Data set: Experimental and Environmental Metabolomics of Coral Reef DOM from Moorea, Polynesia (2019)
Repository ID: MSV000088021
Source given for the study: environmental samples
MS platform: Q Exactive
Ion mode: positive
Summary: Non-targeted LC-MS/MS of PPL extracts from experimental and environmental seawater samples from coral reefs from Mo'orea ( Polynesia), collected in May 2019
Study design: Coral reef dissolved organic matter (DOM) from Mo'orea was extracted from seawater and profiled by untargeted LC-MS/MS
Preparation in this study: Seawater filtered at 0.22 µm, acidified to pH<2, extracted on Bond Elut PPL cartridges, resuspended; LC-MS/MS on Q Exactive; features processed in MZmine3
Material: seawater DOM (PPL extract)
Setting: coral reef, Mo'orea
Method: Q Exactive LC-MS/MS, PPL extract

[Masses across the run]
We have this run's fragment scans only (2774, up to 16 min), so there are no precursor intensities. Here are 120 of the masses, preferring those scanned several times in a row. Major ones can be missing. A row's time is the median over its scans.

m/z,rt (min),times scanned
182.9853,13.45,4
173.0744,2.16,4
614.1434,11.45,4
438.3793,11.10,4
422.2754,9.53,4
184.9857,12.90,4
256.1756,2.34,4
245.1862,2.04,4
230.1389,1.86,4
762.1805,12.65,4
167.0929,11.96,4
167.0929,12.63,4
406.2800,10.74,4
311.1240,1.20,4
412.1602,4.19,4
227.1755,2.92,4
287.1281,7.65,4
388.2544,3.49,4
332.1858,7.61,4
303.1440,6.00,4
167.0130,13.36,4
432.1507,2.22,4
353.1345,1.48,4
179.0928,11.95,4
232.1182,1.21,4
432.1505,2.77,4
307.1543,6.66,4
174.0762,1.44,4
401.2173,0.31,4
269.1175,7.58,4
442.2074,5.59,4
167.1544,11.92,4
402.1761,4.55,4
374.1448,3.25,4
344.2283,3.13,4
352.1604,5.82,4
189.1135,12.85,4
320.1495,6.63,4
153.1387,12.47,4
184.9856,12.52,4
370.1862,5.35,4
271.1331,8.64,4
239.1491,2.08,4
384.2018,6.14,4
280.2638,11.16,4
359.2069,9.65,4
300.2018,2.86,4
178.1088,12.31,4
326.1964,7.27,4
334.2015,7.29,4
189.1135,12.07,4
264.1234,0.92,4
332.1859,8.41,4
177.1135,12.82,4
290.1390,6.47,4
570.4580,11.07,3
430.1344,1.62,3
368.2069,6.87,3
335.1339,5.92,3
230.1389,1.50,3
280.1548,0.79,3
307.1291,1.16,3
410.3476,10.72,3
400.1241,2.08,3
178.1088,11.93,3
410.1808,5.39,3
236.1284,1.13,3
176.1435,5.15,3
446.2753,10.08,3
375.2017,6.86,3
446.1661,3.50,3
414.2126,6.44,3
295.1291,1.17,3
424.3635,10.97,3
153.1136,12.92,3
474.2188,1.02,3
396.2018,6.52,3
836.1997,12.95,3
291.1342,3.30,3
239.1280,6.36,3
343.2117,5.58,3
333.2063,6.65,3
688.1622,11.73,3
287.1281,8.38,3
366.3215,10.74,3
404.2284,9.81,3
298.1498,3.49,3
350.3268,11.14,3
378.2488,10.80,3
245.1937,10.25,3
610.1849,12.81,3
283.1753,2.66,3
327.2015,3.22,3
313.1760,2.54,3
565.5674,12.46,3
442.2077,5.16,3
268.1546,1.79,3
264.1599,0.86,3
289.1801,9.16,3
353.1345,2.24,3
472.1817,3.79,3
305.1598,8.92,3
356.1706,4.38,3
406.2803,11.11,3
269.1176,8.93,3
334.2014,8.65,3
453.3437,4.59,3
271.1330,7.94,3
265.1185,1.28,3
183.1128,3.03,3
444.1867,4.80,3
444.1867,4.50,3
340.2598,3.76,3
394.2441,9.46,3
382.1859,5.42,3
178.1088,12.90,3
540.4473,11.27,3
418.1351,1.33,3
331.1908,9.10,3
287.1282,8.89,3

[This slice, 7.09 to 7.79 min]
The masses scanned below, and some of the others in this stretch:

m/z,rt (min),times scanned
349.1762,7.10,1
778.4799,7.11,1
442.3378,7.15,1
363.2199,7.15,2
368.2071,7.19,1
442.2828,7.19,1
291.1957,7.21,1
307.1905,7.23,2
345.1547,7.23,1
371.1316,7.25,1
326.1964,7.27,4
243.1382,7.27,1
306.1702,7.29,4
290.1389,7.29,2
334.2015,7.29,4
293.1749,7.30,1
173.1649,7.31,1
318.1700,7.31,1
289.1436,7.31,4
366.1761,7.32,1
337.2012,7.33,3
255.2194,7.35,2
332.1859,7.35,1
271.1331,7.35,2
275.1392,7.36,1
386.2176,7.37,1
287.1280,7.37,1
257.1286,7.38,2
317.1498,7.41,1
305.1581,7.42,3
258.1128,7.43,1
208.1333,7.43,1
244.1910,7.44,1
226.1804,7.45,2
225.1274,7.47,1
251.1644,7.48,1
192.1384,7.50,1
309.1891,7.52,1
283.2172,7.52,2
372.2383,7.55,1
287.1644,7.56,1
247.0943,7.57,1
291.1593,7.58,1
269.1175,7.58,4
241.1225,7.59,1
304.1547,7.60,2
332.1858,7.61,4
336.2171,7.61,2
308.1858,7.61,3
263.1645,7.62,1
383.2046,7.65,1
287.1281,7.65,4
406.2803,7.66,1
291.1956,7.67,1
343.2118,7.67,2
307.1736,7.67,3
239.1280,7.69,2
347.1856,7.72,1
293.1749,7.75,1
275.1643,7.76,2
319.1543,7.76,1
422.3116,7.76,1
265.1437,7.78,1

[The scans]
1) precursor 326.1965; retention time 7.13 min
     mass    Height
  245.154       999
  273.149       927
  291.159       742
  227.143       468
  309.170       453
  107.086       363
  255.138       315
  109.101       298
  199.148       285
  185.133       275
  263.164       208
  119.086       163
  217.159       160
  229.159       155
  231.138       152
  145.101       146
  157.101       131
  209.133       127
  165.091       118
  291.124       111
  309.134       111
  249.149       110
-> Likely formula C17H24O5 ([M+NH4]+, ion C17H28NO5+).
Fragment ions: 309.170 C17H25O5+ (loss of NH3); 291.159 C17H23O4+ (loss of H2O + NH3); 273.149 C17H21O3+ (loss of 2 H2O + NH3); 263.164 C16H23O3+ (loss of CH5NO2); 255.138 C17H19O2+; 249.149 C15H21O3+ (loss of C2H7NO2); 245.154 C16H21O2+; 231.138 C15H19O2+; 229.159 C16H21O+; 227.143 C16H19O+; 217.159 C15H21O+; 209.133 C16H17+; 199.148 C15H19+; 185.133 C14H17+; 165.091 C10H13O2+; 157.101 C12H13+; 145.101 C11H13+; 119.086 C9H11+; 109.101 C8H13+; 107.086 C8H11+

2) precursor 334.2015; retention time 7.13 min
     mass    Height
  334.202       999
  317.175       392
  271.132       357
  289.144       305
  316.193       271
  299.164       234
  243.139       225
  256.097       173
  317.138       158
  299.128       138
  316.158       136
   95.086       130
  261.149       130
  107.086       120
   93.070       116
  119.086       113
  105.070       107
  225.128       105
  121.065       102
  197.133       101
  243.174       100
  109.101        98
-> The ion is C19H28NO4+.
Fragment ions: 334.202 C19H28NO4+ (precursor); 317.175 C19H25O4+ (loss of NH3); 299.164 C19H23O3+ (loss of H2O + NH3); 289.144 C17H21O4+ (loss of C2H7N); 271.132 C17H19O3+; 261.149 C16H21O3+ (loss of C3H7NO); 243.174 C17H23O+ (loss of C2H5NO3); 243.139 C16H19O2+ (loss of C3H9NO2); 225.128 C16H17O+; 197.133 C15H17+; 121.065 C8H9O+; 119.086 C9H11+; 109.101 C8H13+; 107.086 C8H11+; 105.070 C8H9+; 95.086 C7H11+; 93.070 C7H9+

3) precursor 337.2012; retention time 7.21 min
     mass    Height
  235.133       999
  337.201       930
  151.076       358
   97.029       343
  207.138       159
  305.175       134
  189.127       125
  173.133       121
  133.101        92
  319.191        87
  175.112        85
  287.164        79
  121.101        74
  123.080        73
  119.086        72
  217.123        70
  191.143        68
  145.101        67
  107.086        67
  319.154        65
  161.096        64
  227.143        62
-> The ion is C19H29O5+.
Fragment ions: 337.201 C19H29O5+ (precursor); 319.191 C19H27O4+ (loss of H2O); 305.175 C18H25O4+ (loss of CH4O); 287.164 C18H23O3+; 235.133 C14H19O3+; 227.143 C16H19O+; 217.123 C14H17O2+; 207.138 C13H19O2+; 191.143 C13H19O+; 189.127 C13H17O+; 175.112 C12H15O+; 173.133 C13H17+; 161.096 C11H13O+; 151.076 C9H11O2+; 145.101 C11H13+; 133.101 C10H13+; 123.080 C8H11O+; 121.101 C9H13+; 119.086 C9H11+; 107.086 C8H11+; 97.029 C5H5O2+

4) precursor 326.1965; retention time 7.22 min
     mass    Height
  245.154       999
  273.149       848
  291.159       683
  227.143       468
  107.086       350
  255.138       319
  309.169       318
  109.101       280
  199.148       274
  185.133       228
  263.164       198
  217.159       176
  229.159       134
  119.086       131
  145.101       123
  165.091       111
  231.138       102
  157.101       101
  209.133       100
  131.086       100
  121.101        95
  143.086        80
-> Likely formula C17H24O5 ([M+NH4]+, ion C17H28NO5+).
Fragment ions: 309.169 C17H25O5+ (loss of NH3); 291.159 C17H23O4+ (loss of H2O + NH3); 273.149 C17H21O3+ (loss of 2 H2O + NH3); 263.164 C16H23O3+ (loss of CH5NO2); 255.138 C17H19O2+; 245.154 C16H21O2+; 231.138 C15H19O2+; 229.159 C16H21O+; 227.143 C16H19O+; 217.159 C15H21O+; 209.133 C16H17+; 199.148 C15H19+; 185.133 C14H17+; 165.091 C10H13O2+; 157.101 C12H13+; 145.101 C11H13+; 143.086 C11H11+; 131.086 C10H11+; 121.101 C9H13+; 119.086 C9H11+; 109.101 C8H13+; 107.086 C8H11+

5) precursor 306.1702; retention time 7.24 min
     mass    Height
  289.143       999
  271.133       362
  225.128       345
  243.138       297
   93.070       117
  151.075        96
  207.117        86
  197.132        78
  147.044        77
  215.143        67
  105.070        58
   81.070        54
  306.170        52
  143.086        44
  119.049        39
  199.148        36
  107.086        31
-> Level 3: related to the [M+NH4]+ ion of 11a-Hydroxy-4,4,9-trimethyl-9-vinyl-1,2,3,4,9,10,11,11a-octahydrodibenzo[c,e]oxepine-5,7-dione, C=CC1(C)C=C2C(=O)OC(=O)C3=C(CCCC3(C)C)C2(O)CC1, with -C2H4 (-28.0313 Da). (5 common, 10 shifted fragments) Ion C17H24NO4+, neutral C17H20O4. Treat the relationship as a lead only.
Fragment ions: 306.170 C17H24NO4+ (precursor); 289.143 C17H21O4+ (loss of NH3); 271.133 C17H19O3+ (loss of H2O + NH3); 243.138 C16H19O2+ (loss of CH5NO2); 225.128 C16H17O+; 207.117 C16H15+; 197.132 C15H17+; 143.086 C11H11+; 107.086 C8H11+; 105.070 C8H9+; 93.070 C7H9+

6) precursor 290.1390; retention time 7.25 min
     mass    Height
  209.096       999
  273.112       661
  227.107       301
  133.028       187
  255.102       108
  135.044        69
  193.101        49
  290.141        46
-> The ion is C16H20NO4+.
Fragment ions: 290.141 C16H20NO4+ (precursor); 273.112 C16H17O4+ (loss of NH3); 255.102 C16H15O3+ (loss of H2O + NH3); 227.107 C15H15O2+ (loss of CH5NO2); 209.096 C15H13O+; 193.101 C15H13+; 135.044 C8H7O2+; 133.028 C8H5O2+

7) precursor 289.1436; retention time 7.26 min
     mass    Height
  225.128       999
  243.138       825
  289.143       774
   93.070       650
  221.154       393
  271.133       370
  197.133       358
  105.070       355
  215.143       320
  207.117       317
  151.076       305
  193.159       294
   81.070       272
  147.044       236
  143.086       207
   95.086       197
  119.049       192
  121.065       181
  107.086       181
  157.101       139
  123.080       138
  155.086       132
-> The ion is C17H21O4+.
Fragment ions: 289.143 C17H21O4+ (precursor); 271.133 C17H19O3+ (loss of H2O); 243.138 C16H19O2+ (loss of CH2O2); 225.128 C16H17O+ (loss of CH2O2 + H2O); 215.143 C15H19O+ (loss of C2H2O3); 207.117 C16H15+; 197.133 C15H17+ (loss of C2H4O4); 157.101 C12H13+; 155.086 C12H11+; 151.076 C9H11O2+; 147.044 C9H7O2+; 143.086 C11H11+; 123.080 C8H11O+; 121.065 C8H9O+; 119.049 C8H7O+; 107.086 C8H11+; 105.070 C8H9+; 95.086 C7H11+; 93.070 C7H9+; 81.070 C6H9+

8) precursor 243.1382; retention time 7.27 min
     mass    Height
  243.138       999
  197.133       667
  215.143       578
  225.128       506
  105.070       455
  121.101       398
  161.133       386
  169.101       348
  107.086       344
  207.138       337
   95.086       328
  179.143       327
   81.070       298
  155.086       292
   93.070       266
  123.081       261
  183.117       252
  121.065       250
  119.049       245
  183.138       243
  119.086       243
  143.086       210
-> The ion is C16H19O2+.
Fragment ions: 243.138 C16H19O2+ (precursor); 225.128 C16H17O+ (loss of H2O); 215.143 C15H19O+ (loss of CO); 197.133 C15H17+ (loss of CH2O2); 183.117 C14H15+ (loss of C2H4O2); 169.101 C13H13+ (loss of C3H6O2); 161.133 C12H17+ (loss of C4H2O2); 155.086 C12H11+ (loss of C4H8O2); 143.086 C11H11+; 123.081 C8H11O+; 121.101 C9H13+; 121.065 C8H9O+; 119.086 C9H11+; 119.049 C8H7O+; 107.086 C8H11+; 105.070 C8H9+; 95.086 C7H11+; 93.070 C7H9+; 81.070 C6H9+

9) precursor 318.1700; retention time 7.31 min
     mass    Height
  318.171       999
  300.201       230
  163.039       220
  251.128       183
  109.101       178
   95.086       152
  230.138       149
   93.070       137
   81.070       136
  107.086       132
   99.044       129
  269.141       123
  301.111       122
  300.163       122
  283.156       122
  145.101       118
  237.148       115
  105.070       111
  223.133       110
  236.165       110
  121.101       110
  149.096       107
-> The ion is C18H24NO4+.
Fragment ions: 318.171 C18H24NO4+ (precursor); 269.141 C17H19NO2+•; 251.128 C14H19O4+ (loss of C4H5N); 237.148 C14H21O3+ (loss of C4H3NO); 236.165 C14H22NO2+ (loss of C4H2O2); 223.133 C13H19O3+ (loss of C5H5NO); 163.039 C9H7O3+; 149.096 C10H13O+; 145.101 C11H13+; 121.101 C9H13+; 109.101 C8H13+; 107.086 C8H11+; 105.070 C8H9+; 99.044 C5H7O2+; 95.086 C7H11+; 93.070 C7H9+; 81.070 C6H9+

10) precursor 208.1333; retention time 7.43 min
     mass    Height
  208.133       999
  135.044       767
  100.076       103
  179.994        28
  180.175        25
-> The ion is C12H18NO2+. Class: Benzene and substituted derivatives.
Fragment ions: 208.133 C12H18NO2+ (precursor); 135.044 C8H7O2+ (loss of C4H11N); 100.076 C5H10NO+

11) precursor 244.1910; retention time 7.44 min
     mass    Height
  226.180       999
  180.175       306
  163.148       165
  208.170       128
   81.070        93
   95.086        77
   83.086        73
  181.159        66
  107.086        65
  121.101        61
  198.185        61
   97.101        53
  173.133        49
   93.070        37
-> Likely formula C13H25NO3 ([M+H]+, ion C13H26NO3+). Class: Fatty Acyls.
Fragment ions: 226.180 C13H24NO2+ (loss of H2O); 208.170 C13H22NO+ (loss of 2 H2O); 198.185 C12H24NO+ (loss of CH2O2); 181.159 C12H21O+ (loss of CH5NO2); 180.175 C12H22N+ (loss of CH2O2 + H2O); 173.133 C13H17+; 163.148 C12H19+; 121.101 C9H13+; 107.086 C8H11+; 97.101 C7H13+; 95.086 C7H11+; 83.086 C6H11+; 81.070 C6H9+
Ranked candidates for C13H25NO3 [M+H]+: 21% 13-amino-13-oxotridecanoic acid, NC(=O)CCCCCCCCCCCC(=O)O (in silico); 79% other

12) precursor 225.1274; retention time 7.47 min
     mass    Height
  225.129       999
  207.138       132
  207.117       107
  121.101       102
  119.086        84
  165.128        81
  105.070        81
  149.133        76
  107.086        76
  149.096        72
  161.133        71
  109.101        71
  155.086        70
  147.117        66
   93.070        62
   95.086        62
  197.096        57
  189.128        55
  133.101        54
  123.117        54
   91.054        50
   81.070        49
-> Mass differences fit H2O to 207.117, C2H4 to 197.096. By mass alone: 161.133 C12H17+, 155.086 C12H11+, 149.133 C11H17+, 147.117 C11H15+, 133.101 C10H13+, 119.086 C9H11+, 107.086 C8H11+, 105.070 C8H9+, 93.070 C7H9+, 91.054 C7H7+, 81.070 C6H9+. Possible markers: 91.054 (benzyl or tropylium).

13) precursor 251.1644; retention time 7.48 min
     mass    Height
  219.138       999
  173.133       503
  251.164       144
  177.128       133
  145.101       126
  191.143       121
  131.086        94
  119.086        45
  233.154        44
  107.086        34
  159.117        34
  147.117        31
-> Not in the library, but it fragments like Methyl jasmonate (CCC=CCC1C(=O)CCC1CC(=O)OC) offset by +26.0157 = +C2H2. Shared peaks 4, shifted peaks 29. Likely C15H22O3, observed as [M+H]+. Reads as C2H2 more (two carbons and a double bond). Treat the relationship as a lead only.
Fragment ions: 251.164 C15H23O3+ (precursor); 233.154 C15H21O2+ (loss of H2O); 219.138 C14H19O2+ (loss of CH4O); 191.143 C13H19O+ (loss of C2H4O2); 177.128 C12H17O+ (loss of C3H6O2); 173.133 C13H17+ (loss of C2H6O3); 159.117 C12H15+ (loss of C3H8O3); 147.117 C11H15+; 145.101 C11H13+; 131.086 C10H11+; 119.086 C9H11+; 107.086 C8H11+

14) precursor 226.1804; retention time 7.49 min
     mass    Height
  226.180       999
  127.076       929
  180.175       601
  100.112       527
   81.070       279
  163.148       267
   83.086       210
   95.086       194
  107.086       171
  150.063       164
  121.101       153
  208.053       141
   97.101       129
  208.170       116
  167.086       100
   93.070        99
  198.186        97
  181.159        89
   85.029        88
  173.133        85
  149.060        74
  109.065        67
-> Comes out with scan 11, and the two masses fit one molecule, C13H25NO3, as [M+H]+ there and [M+H-H2O]+ here. The ion is then C13H24NO2+.
Fragment ions: 226.180 C13H24NO2+ (precursor); 208.170 C13H22NO+ (loss of H2O); 198.186 C12H24NO+ (loss of CO); 181.159 C12H21O+ (loss of CH3NO); 180.175 C12H22N+ (loss of CH2O2); 173.133 C13H17+ (loss of 2 H2O + NH3); 163.148 C12H19+ (loss of CH5NO2); 127.076 C7H11O2+ (loss of C6H13N); 121.101 C9H13+; 109.065 C7H9O+; 107.086 C8H11+; 100.112 C6H14N+; 97.101 C7H13+; 95.086 C7H11+; 93.070 C7H9+; 85.029 C4H5O2+; 83.086 C6H11+; 81.070 C6H9+

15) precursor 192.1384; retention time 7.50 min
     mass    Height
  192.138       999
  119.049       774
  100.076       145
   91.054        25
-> DEET, CCN(CC)C(=O)c1cccc(C)c1; C12H17NO, [M+H]+. No standard was run. Class: Benzene and substituted derivatives.
Fragment ions: 192.138 C12H18NO+ (precursor); 119.049 C8H7O+ (*C(=O)c1cccc(C)c1); 100.076 C5H10NO+ (*C(=O)N(CC)CC)
Ranked candidates for C12H17NO [M+H]+: 94% DEET, CCN(CC)C(=O)c1cccc(C)c1; 6% other

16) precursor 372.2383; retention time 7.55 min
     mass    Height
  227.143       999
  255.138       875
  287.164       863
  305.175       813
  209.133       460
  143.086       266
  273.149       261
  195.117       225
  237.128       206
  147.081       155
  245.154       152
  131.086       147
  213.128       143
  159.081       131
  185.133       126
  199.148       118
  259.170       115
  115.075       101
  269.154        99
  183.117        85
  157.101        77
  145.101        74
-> Likely formula C19H30O6 ([M+NH4]+, ion C19H34NO6+).
Fragment ions: 305.175 C18H25O4+; 287.164 C18H23O3+; 273.149 C17H21O3+; 269.154 C18H21O2+; 259.170 C17H23O2+; 255.138 C17H19O2+; 245.154 C16H21O2+; 227.143 C16H19O+; 209.133 C16H17+; 199.148 C15H19+; 195.117 C15H15+; 185.133 C14H17+; 183.117 C14H15+; 159.081 C11H11O+; 157.101 C12H13+; 147.081 C10H11O+; 145.101 C11H13+; 143.086 C11H11+; 131.086 C10H11+; 115.075 C6H11O2+

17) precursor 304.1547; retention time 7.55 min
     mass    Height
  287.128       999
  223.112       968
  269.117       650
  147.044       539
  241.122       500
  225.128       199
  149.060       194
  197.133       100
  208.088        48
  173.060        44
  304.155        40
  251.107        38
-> Likely formula C17H18O4 ([M+NH4]+, ion C17H22NO4+).
Fragment ions: 304.155 C17H22NO4+ (precursor); 287.128 C17H19O4+ (loss of NH3); 269.117 C17H17O3+ (loss of H2O + NH3); 241.122 C16H17O2+ (loss of CH5NO2); 225.128 C16H17O+ (loss of CH5NO3); 223.112 C16H15O+; 197.133 C15H17+; 173.060 C11H9O2+; 149.060 C9H9O2+; 147.044 C9H7O2+

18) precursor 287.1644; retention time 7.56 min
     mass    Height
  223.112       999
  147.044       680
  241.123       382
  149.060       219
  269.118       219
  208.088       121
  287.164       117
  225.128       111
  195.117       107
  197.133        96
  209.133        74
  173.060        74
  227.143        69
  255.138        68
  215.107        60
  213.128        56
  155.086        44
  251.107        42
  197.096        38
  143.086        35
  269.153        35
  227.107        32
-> The ion is C18H23O3+.
Fragment ions: 287.164 C18H23O3+ (precursor); 255.138 C17H19O2+ (loss of CH4O); 241.123 C16H17O2+ (loss of C2H6O); 227.143 C16H19O+ (loss of C2H4O2); 225.128 C16H17O+ (loss of C2H6O2); 223.112 C16H15O+; 215.107 C14H15O2+ (loss of C4H8O); 213.128 C15H17O+ (loss of C3H6O2); 209.133 C16H17+ (loss of C2H6O3); 208.088 C15H12O+•; 197.133 C15H17+ (loss of C3H6O3); 195.117 C15H15+ (loss of C3H8O3); 173.060 C11H9O2+; 155.086 C12H11+; 149.060 C9H9O2+; 147.044 C9H7O2+

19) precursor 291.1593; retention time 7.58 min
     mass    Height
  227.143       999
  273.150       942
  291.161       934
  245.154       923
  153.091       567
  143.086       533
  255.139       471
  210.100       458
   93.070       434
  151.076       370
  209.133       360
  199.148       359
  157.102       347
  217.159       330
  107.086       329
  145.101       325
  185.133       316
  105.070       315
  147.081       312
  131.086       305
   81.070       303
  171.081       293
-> The ion is C17H23O4+.
Fragment ions: 291.161 C17H23O4+ (precursor); 255.139 C17H19O2+ (loss of 2 H2O); 245.154 C16H21O2+ (loss of CH2O2); 227.143 C16H19O+ (loss of CH2O2 + H2O); 217.159 C15H21O+ (loss of C2H2O3); 209.133 C16H17+; 199.148 C15H19+ (loss of C2H4O4); 185.133 C14H17+; 171.081 C12H11O+; 157.102 C12H13+; 153.091 C9H13O2+; 151.076 C9H11O2+; 147.081 C10H11O+; 145.101 C11H13+; 143.086 C11H11+; 131.086 C10H11+; 107.086 C8H11+; 105.070 C8H9+; 93.070 C7H9+; 81.070 C6H9+

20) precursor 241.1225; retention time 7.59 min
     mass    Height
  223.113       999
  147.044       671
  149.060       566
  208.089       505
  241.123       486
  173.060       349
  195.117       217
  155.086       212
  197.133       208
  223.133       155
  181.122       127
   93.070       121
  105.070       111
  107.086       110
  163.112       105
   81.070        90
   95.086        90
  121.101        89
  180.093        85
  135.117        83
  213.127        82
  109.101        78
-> The ion is C16H17O2+.
Fragment ions: 241.123 C16H17O2+ (precursor); 223.113 C16H15O+ (loss of H2O); 213.127 C15H17O+ (loss of CO); 208.089 C15H12O+•; 197.133 C15H17+ (loss of CO2); 195.117 C15H15+ (loss of CH2O2); 173.060 C11H9O2+ (loss of C5H8); 155.086 C12H11+ (loss of C4H6O2); 149.060 C9H9O2+ (loss of C7H8); 147.044 C9H7O2+ (loss of C7H10); 121.101 C9H13+; 109.101 C8H13+; 107.086 C8H11+; 105.070 C8H9+; 95.086 C7H11+; 93.070 C7H9+; 81.070 C6H9+

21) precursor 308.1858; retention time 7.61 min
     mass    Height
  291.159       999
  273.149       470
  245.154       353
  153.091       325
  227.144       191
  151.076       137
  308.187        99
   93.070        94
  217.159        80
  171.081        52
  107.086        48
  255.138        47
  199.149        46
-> Level 3: related to the [M+NH4]+ ion of Ambrosic acid, C=C(C(=O)O)C1CC2(C)C(=O)CCC23OC1CC3C, with +C2H2 (+26.0157 Da). (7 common, 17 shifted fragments) Ion C17H26NO4+, neutral C17H22O4. Treat the relationship as a lead only.
Fragment ions: 308.187 C17H26NO4+ (precursor); 291.159 C17H23O4+ (loss of NH3); 273.149 C17H21O3+ (loss of H2O + NH3); 255.138 C17H19O2+ (loss of 2 H2O + NH3); 245.154 C16H21O2+ (loss of CH5NO2); 227.144 C16H19O+; 217.159 C15H21O+ (loss of C2H5NO3); 199.149 C15H19+; 153.091 C9H13O2+; 151.076 C9H11O2+; 107.086 C8H11+

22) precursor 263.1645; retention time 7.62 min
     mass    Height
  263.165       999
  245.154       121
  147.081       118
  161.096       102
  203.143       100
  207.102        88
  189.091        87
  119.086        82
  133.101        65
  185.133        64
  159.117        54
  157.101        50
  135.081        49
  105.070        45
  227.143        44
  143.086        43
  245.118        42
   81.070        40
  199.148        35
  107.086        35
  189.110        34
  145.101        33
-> Level 3: related to the [M+H]+ ion of Damsin, C=C1C(=O)OC2C1CCC(C)C1CCC(=O)C12C, with +CH2 (+14.0157 Da). (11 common, 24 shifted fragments) Ion C16H23O3+, neutral C16H22O3. Treat the relationship as a lead only.
Fragment ions: 263.165 C16H23O3+ (precursor); 245.154 C16H21O2+ (loss of H2O); 227.143 C16H19O+ (loss of 2 H2O); 203.143 C14H19O+ (loss of C2H4O2); 199.148 C15H19+ (loss of CH2O2 + H2O); 189.091 C12H13O2+ (loss of C4H10O); 185.133 C14H17+ (loss of C2H6O3); 161.096 C11H13O+; 159.117 C12H15+; 157.101 C12H13+; 147.081 C10H11O+; 145.101 C11H13+; 143.086 C11H11+; 135.081 C9H11O+; 133.101 C10H13+; 119.086 C9H11+; 107.086 C8H11+; 105.070 C8H9+; 81.070 C6H9+

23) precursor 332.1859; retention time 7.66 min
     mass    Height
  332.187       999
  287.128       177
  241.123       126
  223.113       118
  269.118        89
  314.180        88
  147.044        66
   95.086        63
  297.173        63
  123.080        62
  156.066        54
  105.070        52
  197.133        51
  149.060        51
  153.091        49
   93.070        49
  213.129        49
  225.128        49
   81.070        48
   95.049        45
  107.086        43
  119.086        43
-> The ion is C19H26NO4+.
Fragment ions: 332.187 C19H26NO4+ (precursor); 297.173 C19H23NO2+•; 287.128 C17H19O4+ (loss of C2H7N); 269.118 C17H17O3+; 241.123 C16H17O2+ (loss of C3H9NO2); 225.128 C16H17O+; 223.113 C16H15O+; 213.129 C15H17O+; 197.133 C15H17+; 156.066 C7H10NO3+; 153.091 C9H13O2+; 149.060 C9H9O2+; 147.044 C9H7O2+; 123.080 C8H11O+; 119.086 C9H11+; 107.086 C8H11+; 105.070 C8H9+; 95.086 C7H11+; 95.049 C6H7O+; 93.070 C7H9+; 81.070 C6H9+

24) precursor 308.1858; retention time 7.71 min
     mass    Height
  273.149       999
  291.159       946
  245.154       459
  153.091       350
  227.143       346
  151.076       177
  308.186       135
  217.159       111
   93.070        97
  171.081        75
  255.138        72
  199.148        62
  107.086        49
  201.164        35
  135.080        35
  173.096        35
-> Likely formula C17H22O4 ([M+NH4]+, ion C17H26NO4+).
Fragment ions: 308.186 C17H26NO4+ (precursor); 291.159 C17H23O4+ (loss of NH3); 273.149 C17H21O3+ (loss of H2O + NH3); 255.138 C17H19O2+ (loss of 2 H2O + NH3); 245.154 C16H21O2+ (loss of CH5NO2); 227.143 C16H19O+; 217.159 C15H21O+ (loss of C2H5NO3); 199.148 C15H19+; 153.091 C9H13O2+; 151.076 C9H11O2+; 107.086 C8H11+; 93.070 C7H9+

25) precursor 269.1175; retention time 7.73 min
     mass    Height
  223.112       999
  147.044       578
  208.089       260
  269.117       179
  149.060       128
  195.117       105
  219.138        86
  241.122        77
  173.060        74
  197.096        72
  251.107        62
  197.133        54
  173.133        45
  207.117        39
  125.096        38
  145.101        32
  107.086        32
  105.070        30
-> The ion is C17H17O3+.
Fragment ions: 269.117 C17H17O3+ (precursor); 251.107 C17H15O2+ (loss of H2O); 241.122 C16H17O2+ (loss of CO); 223.112 C16H15O+ (loss of CH2O2); 208.089 C15H12O+•; 197.133 C15H17+ (loss of C2O3); 197.096 C14H13O+ (loss of C3H4O2); 195.117 C15H15+ (loss of C2H2O3); 173.060 C11H9O2+ (loss of C6H8O); 149.060 C9H9O2+; 147.044 C9H7O2+

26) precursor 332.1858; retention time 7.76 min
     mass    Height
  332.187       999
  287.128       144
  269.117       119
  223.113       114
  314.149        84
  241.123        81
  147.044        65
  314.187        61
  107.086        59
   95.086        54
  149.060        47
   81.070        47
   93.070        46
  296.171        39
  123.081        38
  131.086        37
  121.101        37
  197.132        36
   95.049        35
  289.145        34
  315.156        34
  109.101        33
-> The ion is C19H26NO4+.
Fragment ions: 332.187 C19H26NO4+ (precursor); 289.145 C17H21O4+ (loss of C2H5N); 287.128 C17H19O4+ (loss of C2H7N); 269.117 C17H17O3+; 241.123 C16H17O2+ (loss of C3H9NO2); 197.132 C15H17+; 149.060 C9H9O2+; 147.044 C9H7O2+; 131.086 C10H11+; 123.081 C8H11O+; 121.101 C9H13+; 109.101 C8H13+; 107.086 C8H11+; 95.086 C7H11+; 95.049 C6H7O+; 93.070 C7H9+; 81.070 C6H9+

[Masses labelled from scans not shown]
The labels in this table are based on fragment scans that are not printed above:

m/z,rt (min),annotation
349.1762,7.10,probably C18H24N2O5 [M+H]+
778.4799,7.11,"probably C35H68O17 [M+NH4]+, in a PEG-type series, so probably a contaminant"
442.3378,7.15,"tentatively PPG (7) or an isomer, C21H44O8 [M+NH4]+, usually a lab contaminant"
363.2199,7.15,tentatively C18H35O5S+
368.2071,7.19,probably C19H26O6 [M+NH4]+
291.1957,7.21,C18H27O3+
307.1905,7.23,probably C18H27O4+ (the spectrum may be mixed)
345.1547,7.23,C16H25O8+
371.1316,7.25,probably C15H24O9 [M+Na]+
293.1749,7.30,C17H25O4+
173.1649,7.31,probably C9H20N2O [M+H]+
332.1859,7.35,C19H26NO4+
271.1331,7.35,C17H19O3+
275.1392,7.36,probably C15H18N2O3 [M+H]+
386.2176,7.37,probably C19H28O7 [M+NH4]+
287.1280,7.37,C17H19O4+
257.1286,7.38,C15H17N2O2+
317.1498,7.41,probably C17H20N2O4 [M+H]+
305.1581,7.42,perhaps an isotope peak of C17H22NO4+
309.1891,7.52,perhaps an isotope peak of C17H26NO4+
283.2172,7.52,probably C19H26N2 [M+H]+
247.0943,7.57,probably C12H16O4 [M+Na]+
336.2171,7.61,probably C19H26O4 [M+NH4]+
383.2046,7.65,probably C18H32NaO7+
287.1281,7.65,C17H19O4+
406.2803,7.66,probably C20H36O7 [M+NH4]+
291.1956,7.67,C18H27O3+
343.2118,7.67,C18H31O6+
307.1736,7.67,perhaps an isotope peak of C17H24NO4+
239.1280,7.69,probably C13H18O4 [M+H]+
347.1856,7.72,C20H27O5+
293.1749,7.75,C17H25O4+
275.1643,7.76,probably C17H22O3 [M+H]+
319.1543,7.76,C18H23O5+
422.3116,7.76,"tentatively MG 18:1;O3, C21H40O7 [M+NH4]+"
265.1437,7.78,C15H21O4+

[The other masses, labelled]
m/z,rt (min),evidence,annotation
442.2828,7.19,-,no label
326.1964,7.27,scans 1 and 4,probably C17H24O5 [M+NH4]+
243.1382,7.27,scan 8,C16H19O2+
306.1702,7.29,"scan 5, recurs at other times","probably C17H20O4 [M+NH4]+ (perhaps background, or a peak's tail)"
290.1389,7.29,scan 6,C16H20NO4+
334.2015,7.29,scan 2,C19H28NO4+
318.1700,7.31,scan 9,C18H24NO4+
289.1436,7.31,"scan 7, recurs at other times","C17H21O4+ (perhaps background, or a peak's tail)"
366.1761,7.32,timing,probably [M+NH4]+ of the molecule that gives 371.1316 (C15H24O9)
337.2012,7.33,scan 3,C19H29O5+
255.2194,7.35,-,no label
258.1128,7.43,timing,probably [M+H-NH3]+ of the molecule that gives 275.1392 (C15H18N2O3)
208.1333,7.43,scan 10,C12H18NO2+
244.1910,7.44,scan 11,probably C13H25NO3 [M+H]+
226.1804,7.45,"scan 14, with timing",probably [M+H-H2O]+ of the molecule that gives 244.1910 (C13H25NO3)
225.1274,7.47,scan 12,no label
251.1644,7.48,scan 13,probably C15H22O3 [M+H]+
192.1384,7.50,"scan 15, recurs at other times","DEET, C12H17NO [M+H]+ (perhaps background, or a peak's tail)"
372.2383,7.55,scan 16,probably C19H30O6 [M+NH4]+
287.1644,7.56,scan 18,C18H23O3+
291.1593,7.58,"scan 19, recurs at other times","C17H23O4+ (perhaps background, or a peak's tail)"
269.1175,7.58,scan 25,C17H17O3+
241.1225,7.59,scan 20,C16H17O2+
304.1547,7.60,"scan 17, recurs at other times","probably C17H18O4 [M+NH4]+ (perhaps background, or a peak's tail)"
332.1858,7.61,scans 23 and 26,C19H26NO4+
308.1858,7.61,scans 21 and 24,probably C17H22O4 [M+NH4]+
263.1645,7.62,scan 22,probably C16H22O3 [M+H]+

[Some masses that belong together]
- At 7.25 min, 2 masses probably come from one molecule, C15H24O9: 371.1316 [M+Na]+ and 366.1761 [M+NH4]+.
- At 7.36 min, 2 masses probably come from one molecule, C15H18N2O3: 275.1392 [M+H]+ and 258.1128 [M+H-NH3]+.
- At 7.44 min, 2 masses probably come from one molecule, C13H25NO3: 244.1910 [M+H]+ and 226.1804 [M+H-H2O]+.